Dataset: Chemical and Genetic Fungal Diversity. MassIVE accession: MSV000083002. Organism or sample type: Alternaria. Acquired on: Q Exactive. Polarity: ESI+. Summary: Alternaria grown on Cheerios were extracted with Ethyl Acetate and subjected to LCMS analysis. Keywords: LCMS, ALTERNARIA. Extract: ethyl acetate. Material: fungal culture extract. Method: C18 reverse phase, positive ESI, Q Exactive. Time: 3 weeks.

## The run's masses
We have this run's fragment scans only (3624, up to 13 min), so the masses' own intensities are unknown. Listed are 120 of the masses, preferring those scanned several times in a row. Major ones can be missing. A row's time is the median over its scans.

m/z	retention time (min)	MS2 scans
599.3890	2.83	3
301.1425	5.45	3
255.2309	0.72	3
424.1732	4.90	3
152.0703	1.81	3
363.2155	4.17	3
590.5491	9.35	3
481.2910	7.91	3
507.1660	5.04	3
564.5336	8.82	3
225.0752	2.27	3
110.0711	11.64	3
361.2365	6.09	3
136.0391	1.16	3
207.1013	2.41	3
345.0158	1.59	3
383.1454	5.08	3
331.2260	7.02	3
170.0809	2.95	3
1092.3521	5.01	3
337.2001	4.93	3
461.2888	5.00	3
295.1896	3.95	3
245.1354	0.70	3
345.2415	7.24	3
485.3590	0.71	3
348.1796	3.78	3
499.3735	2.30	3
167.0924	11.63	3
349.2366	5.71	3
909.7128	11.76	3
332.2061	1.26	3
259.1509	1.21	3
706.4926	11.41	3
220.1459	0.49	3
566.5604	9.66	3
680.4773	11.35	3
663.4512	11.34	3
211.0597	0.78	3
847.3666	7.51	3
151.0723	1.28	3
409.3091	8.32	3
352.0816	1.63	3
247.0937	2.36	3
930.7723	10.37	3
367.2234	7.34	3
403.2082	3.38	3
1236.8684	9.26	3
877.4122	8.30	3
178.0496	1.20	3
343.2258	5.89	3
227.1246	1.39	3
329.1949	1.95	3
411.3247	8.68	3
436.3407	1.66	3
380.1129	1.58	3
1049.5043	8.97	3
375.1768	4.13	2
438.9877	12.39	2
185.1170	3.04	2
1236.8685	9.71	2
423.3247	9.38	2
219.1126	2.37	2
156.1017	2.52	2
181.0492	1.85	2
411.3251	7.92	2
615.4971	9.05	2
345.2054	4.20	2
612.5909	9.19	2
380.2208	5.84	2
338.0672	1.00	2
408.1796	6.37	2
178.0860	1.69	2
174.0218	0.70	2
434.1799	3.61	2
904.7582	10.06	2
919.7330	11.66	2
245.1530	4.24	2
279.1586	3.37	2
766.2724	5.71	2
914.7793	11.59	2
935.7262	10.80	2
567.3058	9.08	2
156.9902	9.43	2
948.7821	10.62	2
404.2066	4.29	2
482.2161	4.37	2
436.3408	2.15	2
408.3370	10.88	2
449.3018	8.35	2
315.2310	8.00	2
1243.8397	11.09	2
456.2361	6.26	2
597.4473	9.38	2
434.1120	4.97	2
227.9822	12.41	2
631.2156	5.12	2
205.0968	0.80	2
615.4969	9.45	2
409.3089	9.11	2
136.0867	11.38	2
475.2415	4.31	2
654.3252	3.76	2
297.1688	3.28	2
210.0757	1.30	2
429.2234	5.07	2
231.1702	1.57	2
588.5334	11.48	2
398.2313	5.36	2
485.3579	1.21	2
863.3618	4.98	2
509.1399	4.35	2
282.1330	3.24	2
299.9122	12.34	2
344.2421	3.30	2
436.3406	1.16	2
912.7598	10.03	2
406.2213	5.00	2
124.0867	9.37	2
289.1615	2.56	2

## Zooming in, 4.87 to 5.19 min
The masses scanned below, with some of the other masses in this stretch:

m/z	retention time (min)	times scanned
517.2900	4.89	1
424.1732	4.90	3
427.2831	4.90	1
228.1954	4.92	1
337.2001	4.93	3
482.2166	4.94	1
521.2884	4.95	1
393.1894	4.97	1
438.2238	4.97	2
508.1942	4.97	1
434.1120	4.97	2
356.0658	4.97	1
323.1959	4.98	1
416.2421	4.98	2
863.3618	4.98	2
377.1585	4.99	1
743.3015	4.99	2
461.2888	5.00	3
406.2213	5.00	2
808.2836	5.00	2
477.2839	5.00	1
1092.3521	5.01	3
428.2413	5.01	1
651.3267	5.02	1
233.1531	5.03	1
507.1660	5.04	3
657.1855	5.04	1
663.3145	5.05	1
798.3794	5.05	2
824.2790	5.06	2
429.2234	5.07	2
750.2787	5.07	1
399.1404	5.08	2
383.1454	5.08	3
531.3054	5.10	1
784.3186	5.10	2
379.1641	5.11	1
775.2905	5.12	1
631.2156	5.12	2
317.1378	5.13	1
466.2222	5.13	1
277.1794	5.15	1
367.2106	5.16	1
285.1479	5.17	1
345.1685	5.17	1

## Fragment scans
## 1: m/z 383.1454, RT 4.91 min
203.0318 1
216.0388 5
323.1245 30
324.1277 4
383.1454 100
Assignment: C20H24NaO6+; most likely C20H24O6 as [M+Na]+. No structure assigned.
Peak assignments:
m/z 216.0388 C10H9NaO4+•
m/z 323.1245 C18H20NaO4+ (C2H4O2 lost)
m/z 383.1454 precursor

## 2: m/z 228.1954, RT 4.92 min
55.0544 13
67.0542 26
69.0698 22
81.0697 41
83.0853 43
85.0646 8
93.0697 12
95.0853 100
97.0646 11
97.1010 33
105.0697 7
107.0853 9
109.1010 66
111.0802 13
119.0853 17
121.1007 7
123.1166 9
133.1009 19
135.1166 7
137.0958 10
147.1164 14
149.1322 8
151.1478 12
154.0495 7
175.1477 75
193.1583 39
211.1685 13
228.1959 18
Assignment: Ion formula C13H26NO2+; adduct and structure open. Class: Fatty Acyls.
Peak assignments:
m/z 55.0544 C4H7+
m/z 67.0542 C5H7+
m/z 69.0698 C5H9+
m/z 81.0697 C6H9+
m/z 83.0853 C6H11+
m/z 85.0646 C5H9O+
m/z 93.0697 C7H9+
m/z 95.0853 C7H11+
m/z 97.0646 C6H9O+
m/z 97.1010 C7H13+
m/z 105.0697 C8H9+
m/z 107.0853 C8H11+
m/z 109.1010 C8H13+
m/z 111.0802 C7H11O+
m/z 119.0853 C9H11+
m/z 121.1007 C9H13+
m/z 123.1166 C9H15+
m/z 133.1009 C10H13+
m/z 135.1166 C10H15+
m/z 147.1164 C11H15+
m/z 149.1322 C11H17+
m/z 151.1478 C11H19+ (C2H7NO2 lost)
m/z 175.1477 C13H19+ (2 H2O + NH3 lost)
m/z 193.1583 C13H21O+ (H2O + NH3 lost)
m/z 211.1685 C13H23O2+ (NH3 lost)
m/z 228.1959 precursor

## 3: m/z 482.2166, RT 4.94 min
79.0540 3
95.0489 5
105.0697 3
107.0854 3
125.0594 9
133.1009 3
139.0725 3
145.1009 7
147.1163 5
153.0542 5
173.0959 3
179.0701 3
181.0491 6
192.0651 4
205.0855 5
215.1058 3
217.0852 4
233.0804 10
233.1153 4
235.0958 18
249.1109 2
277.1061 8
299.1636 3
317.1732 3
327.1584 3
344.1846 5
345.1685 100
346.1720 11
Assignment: C27H32NO7+ fits the precursor's mass; [M+H]+ of C27H31NO7. Structure not assigned.
Peak assignments:
m/z 95.0489 C6H7O+
m/z 125.0594 C7H9O2+
m/z 145.1009 C11H13+
m/z 147.1163 C11H15+
m/z 153.0542 C8H9O3+
m/z 181.0491 C9H9O4+
m/z 192.0651 C10H10NO3+
m/z 205.0855 C12H13O3+
m/z 217.0852 C13H13O3+
m/z 233.0804 C13H13O4+
m/z 235.0958 C13H15O4+
m/z 277.1061 C15H17O5+
m/z 344.1846 C20H26NO4+
m/z 345.1685 C20H25O5+

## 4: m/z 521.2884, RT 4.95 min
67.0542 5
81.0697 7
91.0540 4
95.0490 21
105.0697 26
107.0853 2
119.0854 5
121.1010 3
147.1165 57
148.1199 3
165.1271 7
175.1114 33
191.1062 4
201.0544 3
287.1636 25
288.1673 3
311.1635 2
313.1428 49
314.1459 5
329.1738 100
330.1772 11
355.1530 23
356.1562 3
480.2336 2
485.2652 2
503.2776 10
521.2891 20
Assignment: Tentative composition C32H41O6+.
Peak assignments:
m/z 67.0542 C5H7+
m/z 81.0697 C6H9+
m/z 91.0540 C7H7+
m/z 95.0490 C6H7O+
m/z 105.0697 C8H9+
m/z 119.0854 C9H11+
m/z 147.1165 C11H15+
m/z 165.1271 C11H17O+
m/z 175.1114 C12H15O+
m/z 287.1636 C18H23O3+
m/z 313.1428 C19H21O4+
m/z 329.1738 C20H25O4+
m/z 355.1530 C21H23O5+
m/z 503.2776 C32H39O5+ (H2O lost)
m/z 521.2891 precursor

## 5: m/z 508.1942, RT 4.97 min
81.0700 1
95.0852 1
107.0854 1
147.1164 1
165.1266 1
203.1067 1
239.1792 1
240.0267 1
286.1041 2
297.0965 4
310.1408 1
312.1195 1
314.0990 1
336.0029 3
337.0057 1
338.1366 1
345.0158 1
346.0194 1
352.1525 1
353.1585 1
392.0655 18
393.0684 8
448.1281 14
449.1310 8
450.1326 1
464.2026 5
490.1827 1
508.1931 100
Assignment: Small ions: 107.0854 C8H11+, 95.0852 C7H11+, 81.0700 C6H9+.

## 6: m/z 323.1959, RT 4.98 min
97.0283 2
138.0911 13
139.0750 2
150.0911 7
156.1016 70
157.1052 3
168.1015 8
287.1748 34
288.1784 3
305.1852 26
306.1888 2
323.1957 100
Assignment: Tentative composition C17H27N2O4+.
Peak assignments:
m/z 138.0911 C8H12NO+
m/z 150.0911 C9H12NO+
m/z 156.1016 C8H14NO2+
m/z 168.1015 C9H14NO2+
m/z 287.1748 C17H23N2O2+ (2 H2O lost)
m/z 305.1852 C17H25N2O3+ (H2O lost)
m/z 323.1957 precursor

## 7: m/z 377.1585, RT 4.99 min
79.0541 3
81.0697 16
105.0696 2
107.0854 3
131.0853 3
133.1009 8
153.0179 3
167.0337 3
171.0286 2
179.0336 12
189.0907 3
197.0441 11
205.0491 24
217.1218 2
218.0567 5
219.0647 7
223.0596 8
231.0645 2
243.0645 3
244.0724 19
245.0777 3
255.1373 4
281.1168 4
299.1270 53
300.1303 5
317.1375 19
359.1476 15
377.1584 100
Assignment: Ion formula C20H25O7+; adduct and structure open.
Peak assignments:
m/z 79.0541 C6H7+
m/z 81.0697 C6H9+
m/z 105.0696 C8H9+
m/z 107.0854 C8H11+
m/z 131.0853 C10H11+
m/z 133.1009 C10H13+
m/z 153.0179 C7H5O4+
m/z 167.0337 C8H7O4+
m/z 171.0286 C7H7O5+
m/z 179.0336 C9H7O4+
m/z 189.0907 C12H13O2+
m/z 197.0441 C9H9O5+
m/z 205.0491 C11H9O4+
m/z 217.1218 C14H17O2+
m/z 218.0567 C12H10O4+•
m/z 219.0647 C12H11O4+
m/z 223.0596 C11H11O5+
m/z 231.0645 C13H11O4+
m/z 243.0645 C14H11O4+
m/z 244.0724 C14H12O4+•
m/z 255.1373 C17H19O2+
m/z 281.1168 C18H17O3+
m/z 299.1270 C18H19O4+ (C2H6O3 lost)
m/z 317.1375 C18H21O5+ (C2H4O2 lost)
m/z 359.1476 C20H23O6+ (H2O lost)
m/z 377.1584 precursor

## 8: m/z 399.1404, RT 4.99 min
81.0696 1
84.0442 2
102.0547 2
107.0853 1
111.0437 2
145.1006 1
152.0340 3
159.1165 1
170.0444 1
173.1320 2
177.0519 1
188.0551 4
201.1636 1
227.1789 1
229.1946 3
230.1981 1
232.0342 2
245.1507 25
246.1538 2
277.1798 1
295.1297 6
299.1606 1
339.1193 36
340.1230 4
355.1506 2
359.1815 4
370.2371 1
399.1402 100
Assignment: C20H24NaO7+; most likely C20H24O7 as [M+Na]+. No structure assigned.
Peak assignments:
m/z 111.0437 C6H7O2+
m/z 173.1320 C13H17+
m/z 177.0519 C8H10NaO3+
m/z 295.1297 C17H20NaO3+
m/z 339.1193 C18H20NaO5+ (C2H4O2 lost)
m/z 355.1506 C19H24NaO5+ (CO2 lost)
m/z 399.1402 precursor

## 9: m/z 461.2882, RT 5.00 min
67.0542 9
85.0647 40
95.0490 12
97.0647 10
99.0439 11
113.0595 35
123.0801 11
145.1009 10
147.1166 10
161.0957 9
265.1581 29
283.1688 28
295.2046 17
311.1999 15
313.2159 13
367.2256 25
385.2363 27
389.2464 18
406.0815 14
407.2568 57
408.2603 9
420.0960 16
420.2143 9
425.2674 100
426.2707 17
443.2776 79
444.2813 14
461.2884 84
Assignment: Ion formula C27H41O6+; adduct and structure open.
Peak assignments:
m/z 67.0542 C5H7+
m/z 85.0647 C5H9O+
m/z 95.0490 C6H7O+
m/z 97.0647 C6H9O+
m/z 99.0439 C5H7O2+
m/z 113.0595 C6H9O2+
m/z 123.0801 C8H11O+
m/z 145.1009 C11H13+
m/z 147.1166 C11H15+
m/z 161.0957 C11H13O+
m/z 283.1688 C19H23O2+
m/z 295.2046 C21H27O+
m/z 311.1999 C21H27O2+
m/z 313.2159 C21H29O2+
m/z 367.2256 C24H31O3+
m/z 385.2363 C24H33O4+ (C3H8O2 lost)
m/z 389.2464 C27H33O2+
m/z 407.2568 C27H35O3+ (3 H2O lost)
m/z 425.2674 C27H37O4+ (2 H2O lost)
m/z 443.2776 C27H39O5+ (H2O lost)
m/z 461.2884 precursor

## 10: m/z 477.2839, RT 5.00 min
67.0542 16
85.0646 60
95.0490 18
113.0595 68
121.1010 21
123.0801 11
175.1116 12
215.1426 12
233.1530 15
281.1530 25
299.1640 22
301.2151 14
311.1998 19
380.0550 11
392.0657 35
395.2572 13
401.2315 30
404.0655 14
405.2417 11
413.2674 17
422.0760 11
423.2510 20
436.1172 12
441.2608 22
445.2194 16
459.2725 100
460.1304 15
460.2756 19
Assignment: C27H41O7+; most likely C27H40O7 as [M+H]+. No structure assigned.
Peak assignments:
m/z 67.0542 C5H7+
m/z 85.0646 C5H9O+
m/z 95.0490 C6H7O+
m/z 113.0595 C6H9O2+
m/z 121.1010 C9H13+
m/z 123.0801 C8H11O+
m/z 175.1116 C12H15O+
m/z 215.1426 C15H19O+
m/z 233.1530 C15H21O2+
m/z 299.1640 C19H23O3+
m/z 301.2151 C20H29O2+
m/z 311.1998 C21H27O2+
m/z 395.2572 C26H35O3+
m/z 401.2315 C24H33O5+ (C3H8O2 lost)
m/z 405.2417 C27H33O3+
m/z 413.2674 C26H37O4+ (CH2O2 + H2O lost)
m/z 423.2510 C27H35O4+ (3 H2O lost)
m/z 459.2725 C27H39O6+ (H2O lost)

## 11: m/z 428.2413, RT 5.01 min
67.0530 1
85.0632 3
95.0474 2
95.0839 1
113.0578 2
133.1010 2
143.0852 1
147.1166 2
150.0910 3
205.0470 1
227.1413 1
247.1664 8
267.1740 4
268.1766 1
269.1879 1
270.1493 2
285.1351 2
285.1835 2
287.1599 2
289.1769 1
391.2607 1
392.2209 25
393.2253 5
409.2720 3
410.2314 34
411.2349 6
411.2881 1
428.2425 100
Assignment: Tentative composition C25H34NO5+.
Peak assignments:
m/z 133.1010 C10H13+
m/z 147.1166 C11H15+
m/z 150.0910 C9H12NO+
m/z 267.1740 C19H23O+
m/z 270.1493 C17H20NO2+
m/z 285.1835 C19H25O2+
m/z 392.2209 C25H30NO3+ (2 H2O lost)
m/z 410.2314 C25H32NO4+ (H2O lost)
m/z 428.2425 precursor

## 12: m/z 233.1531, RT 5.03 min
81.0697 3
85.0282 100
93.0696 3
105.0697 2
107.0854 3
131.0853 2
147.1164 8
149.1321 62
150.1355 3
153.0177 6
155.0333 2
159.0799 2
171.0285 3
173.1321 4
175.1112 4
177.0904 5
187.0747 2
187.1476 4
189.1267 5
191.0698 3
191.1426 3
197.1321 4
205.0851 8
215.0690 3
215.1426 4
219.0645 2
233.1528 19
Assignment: Ion formula C15H21O2+; adduct and structure open.
Peak assignments:
m/z 85.0282 C4H5O2+
m/z 147.1164 C11H15+ (C4H6O2 lost)
m/z 149.1321 C11H17+ (C4H4O2 lost)
m/z 173.1321 C13H17+ (C2H4O2 lost)
m/z 177.0904 C11H13O2+ (C4H8 lost)
m/z 189.1267 C13H17O+ (C2H4O lost)
m/z 215.1426 C15H19O+ (H2O lost)
m/z 233.1528 precursor

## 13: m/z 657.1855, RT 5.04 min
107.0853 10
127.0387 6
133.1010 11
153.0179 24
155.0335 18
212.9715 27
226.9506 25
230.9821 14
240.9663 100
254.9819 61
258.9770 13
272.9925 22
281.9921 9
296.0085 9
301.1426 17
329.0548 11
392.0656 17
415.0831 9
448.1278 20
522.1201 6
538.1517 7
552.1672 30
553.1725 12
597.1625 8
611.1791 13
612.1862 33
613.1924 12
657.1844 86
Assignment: Losses from the precursor: CH2O2 to 611.1791. Small ions: 155.0335 C7H7O4+, 133.1010 C10H13+, 127.0387 C6H7O3+, 107.0853 C8H11+.

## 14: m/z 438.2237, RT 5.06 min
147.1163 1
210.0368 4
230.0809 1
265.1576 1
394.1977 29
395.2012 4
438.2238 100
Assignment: C24H33NNaO5+; most likely C24H33NO5 as [M+Na]+. No structure assigned.
Peak assignments:
m/z 147.1163 C11H15+
m/z 210.0368 C7H9NNaO5+
m/z 394.1977 C22H29NNaO4+ (C2H4O lost)
m/z 438.2238 precursor

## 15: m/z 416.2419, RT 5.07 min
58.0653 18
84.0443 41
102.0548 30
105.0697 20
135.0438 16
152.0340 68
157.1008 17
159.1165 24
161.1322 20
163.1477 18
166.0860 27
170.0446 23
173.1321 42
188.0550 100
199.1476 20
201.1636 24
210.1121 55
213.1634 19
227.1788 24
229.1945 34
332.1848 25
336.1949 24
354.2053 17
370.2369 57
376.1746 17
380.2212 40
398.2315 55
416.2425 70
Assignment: C24H34NO5+; most likely C24H33NO5 as [M+H]+. No structure assigned.
Peak assignments:
m/z 58.0653 C3H8N+
m/z 84.0443 C4H6NO+
m/z 102.0548 C4H8NO2+
m/z 105.0697 C8H9+
m/z 135.0438 C8H7O2+
m/z 152.0340 C7H6NO3+
m/z 157.1008 C12H13+
m/z 159.1165 C12H15+
m/z 161.1322 C12H17+
m/z 163.1477 C12H19+
m/z 166.0860 C9H12NO2+
m/z 170.0446 C7H8NO4+
m/z 173.1321 C13H17+
m/z 188.0550 C7H10NO5+
m/z 199.1476 C15H19+
m/z 201.1636 C15H21+
m/z 210.1121 C11H16NO3+
m/z 213.1634 C16H21+
m/z 227.1788 C17H23+
m/z 229.1945 C17H25+
m/z 332.1848 C19H26NO4+ (C5H8O lost)
m/z 336.1949 C22H26NO2+
m/z 354.2053 C22H28NO3+ (C2H6O2 lost)
m/z 370.2369 C23H32NO3+ (CH2O2 lost)
m/z 380.2212 C24H30NO3+ (2 H2O lost)
m/z 398.2315 C24H32NO4+ (H2O lost)
m/z 416.2425 precursor

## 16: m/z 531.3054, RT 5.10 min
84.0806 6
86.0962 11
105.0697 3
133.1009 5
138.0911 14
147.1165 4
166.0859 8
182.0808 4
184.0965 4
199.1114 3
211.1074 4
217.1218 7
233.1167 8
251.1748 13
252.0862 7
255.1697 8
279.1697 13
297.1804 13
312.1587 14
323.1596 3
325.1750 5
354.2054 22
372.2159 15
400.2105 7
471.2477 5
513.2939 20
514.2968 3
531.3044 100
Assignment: C29H43N2O7+; most likely C29H42N2O7 as [M+H]+. No structure assigned.
Peak assignments:
m/z 84.0806 C5H10N+
m/z 86.0962 C5H12N+
m/z 105.0697 C8H9+
m/z 133.1009 C10H13+
m/z 138.0911 C8H12NO+
m/z 147.1165 C11H15+
m/z 166.0859 C9H12NO2+
m/z 182.0808 C9H12NO3+
m/z 184.0965 C9H14NO3+
m/z 199.1114 C14H15O+
m/z 211.1074 C10H15N2O3+
m/z 217.1218 C14H17O2+
m/z 233.1167 C14H17O3+
m/z 251.1748 C14H23N2O2+
m/z 252.0862 C12H14NO5+
m/z 255.1697 C13H23N2O3+
m/z 279.1697 C15H23N2O3+
m/z 297.1804 C15H25N2O4+
m/z 312.1587 C19H22NO3+
m/z 323.1596 C16H23N2O5+
m/z 325.1750 C16H25N2O5+
m/z 354.2054 C22H28NO3+
m/z 372.2159 C22H30NO4+
m/z 400.2105 C23H30NO5+
m/z 471.2477 C26H35N2O6+ (C3H8O lost)
m/z 513.2939 C29H41N2O6+ (H2O lost)
m/z 531.3044 precursor

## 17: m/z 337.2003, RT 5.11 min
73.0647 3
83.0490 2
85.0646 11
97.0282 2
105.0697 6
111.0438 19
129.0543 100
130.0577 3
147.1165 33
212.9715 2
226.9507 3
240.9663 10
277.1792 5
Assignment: Tentative composition C19H29O5+.
Peak assignments:
m/z 85.0646 C5H9O+
m/z 105.0697 C8H9+
m/z 111.0438 C6H7O2+
m/z 129.0543 C6H9O3+
m/z 147.1165 C11H15+
m/z 277.1792 C17H25O3+ (C2H4O2 lost)

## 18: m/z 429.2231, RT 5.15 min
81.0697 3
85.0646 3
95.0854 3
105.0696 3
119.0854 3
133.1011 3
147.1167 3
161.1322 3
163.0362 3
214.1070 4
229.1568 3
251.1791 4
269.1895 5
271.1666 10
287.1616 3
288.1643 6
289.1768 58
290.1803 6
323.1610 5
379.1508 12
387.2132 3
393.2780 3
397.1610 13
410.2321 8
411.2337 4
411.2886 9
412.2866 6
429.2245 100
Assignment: C23H34NaO6+; most likely C23H34O6 as [M+Na]+. No structure assigned.
Peak assignments:
m/z 81.0697 C6H9+
m/z 85.0646 C5H9O+
m/z 95.0854 C7H11+
m/z 105.0696 C8H9+
m/z 119.0854 C9H11+
m/z 133.1011 C10H13+
m/z 147.1167 C11H15+
m/z 161.1322 C12H17+
m/z 163.0362 C7H8NaO3+
m/z 229.1568 C14H22NaO+
m/z 251.1791 C19H23+
m/z 269.1895 C19H25O+
m/z 271.1666 C16H24NaO2+
m/z 287.1616 C16H24NaO3+
m/z 289.1768 C16H26NaO3+
m/z 323.1610 C19H24NaO3+
m/z 387.2132 C21H32NaO5+ (C2H2O lost)
m/z 429.2245 precursor

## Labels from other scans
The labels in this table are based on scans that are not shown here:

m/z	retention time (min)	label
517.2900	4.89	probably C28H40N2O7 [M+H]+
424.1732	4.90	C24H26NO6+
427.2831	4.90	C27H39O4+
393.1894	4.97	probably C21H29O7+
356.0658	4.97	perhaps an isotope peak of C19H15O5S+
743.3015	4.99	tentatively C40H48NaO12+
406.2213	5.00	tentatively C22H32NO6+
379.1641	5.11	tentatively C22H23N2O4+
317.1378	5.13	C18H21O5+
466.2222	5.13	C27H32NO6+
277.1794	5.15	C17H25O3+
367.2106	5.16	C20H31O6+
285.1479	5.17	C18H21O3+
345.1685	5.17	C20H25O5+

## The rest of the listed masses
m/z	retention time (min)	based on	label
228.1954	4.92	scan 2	C13H26NO2+
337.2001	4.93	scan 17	tentatively C19H29O5+
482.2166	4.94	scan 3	probably C27H31NO7 [M+H]+
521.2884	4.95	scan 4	tentatively C32H41O6+
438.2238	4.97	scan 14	probably C24H33NO5 [M+Na]+
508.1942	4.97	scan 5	no label
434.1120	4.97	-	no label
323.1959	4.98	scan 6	tentatively C17H27N2O4+
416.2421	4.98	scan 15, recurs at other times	probably C24H33NO5 [M+H]+ (perhaps background, or a peak's tail)
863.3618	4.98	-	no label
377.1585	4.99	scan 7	C20H25O7+
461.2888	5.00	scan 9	C27H41O6+
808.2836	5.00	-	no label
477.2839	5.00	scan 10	probably C27H40O7 [M+H]+
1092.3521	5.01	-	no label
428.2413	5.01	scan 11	tentatively C25H34NO5+
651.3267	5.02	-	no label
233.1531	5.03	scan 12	C15H21O2+
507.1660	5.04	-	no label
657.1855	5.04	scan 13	no label
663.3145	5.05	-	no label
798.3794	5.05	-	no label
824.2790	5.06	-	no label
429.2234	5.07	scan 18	probably C23H34O6 [M+Na]+
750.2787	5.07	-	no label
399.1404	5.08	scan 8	probably C20H24O7 [M+Na]+
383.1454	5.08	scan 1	probably C20H24O6 [M+Na]+
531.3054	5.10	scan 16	probably C29H42N2O7 [M+H]+
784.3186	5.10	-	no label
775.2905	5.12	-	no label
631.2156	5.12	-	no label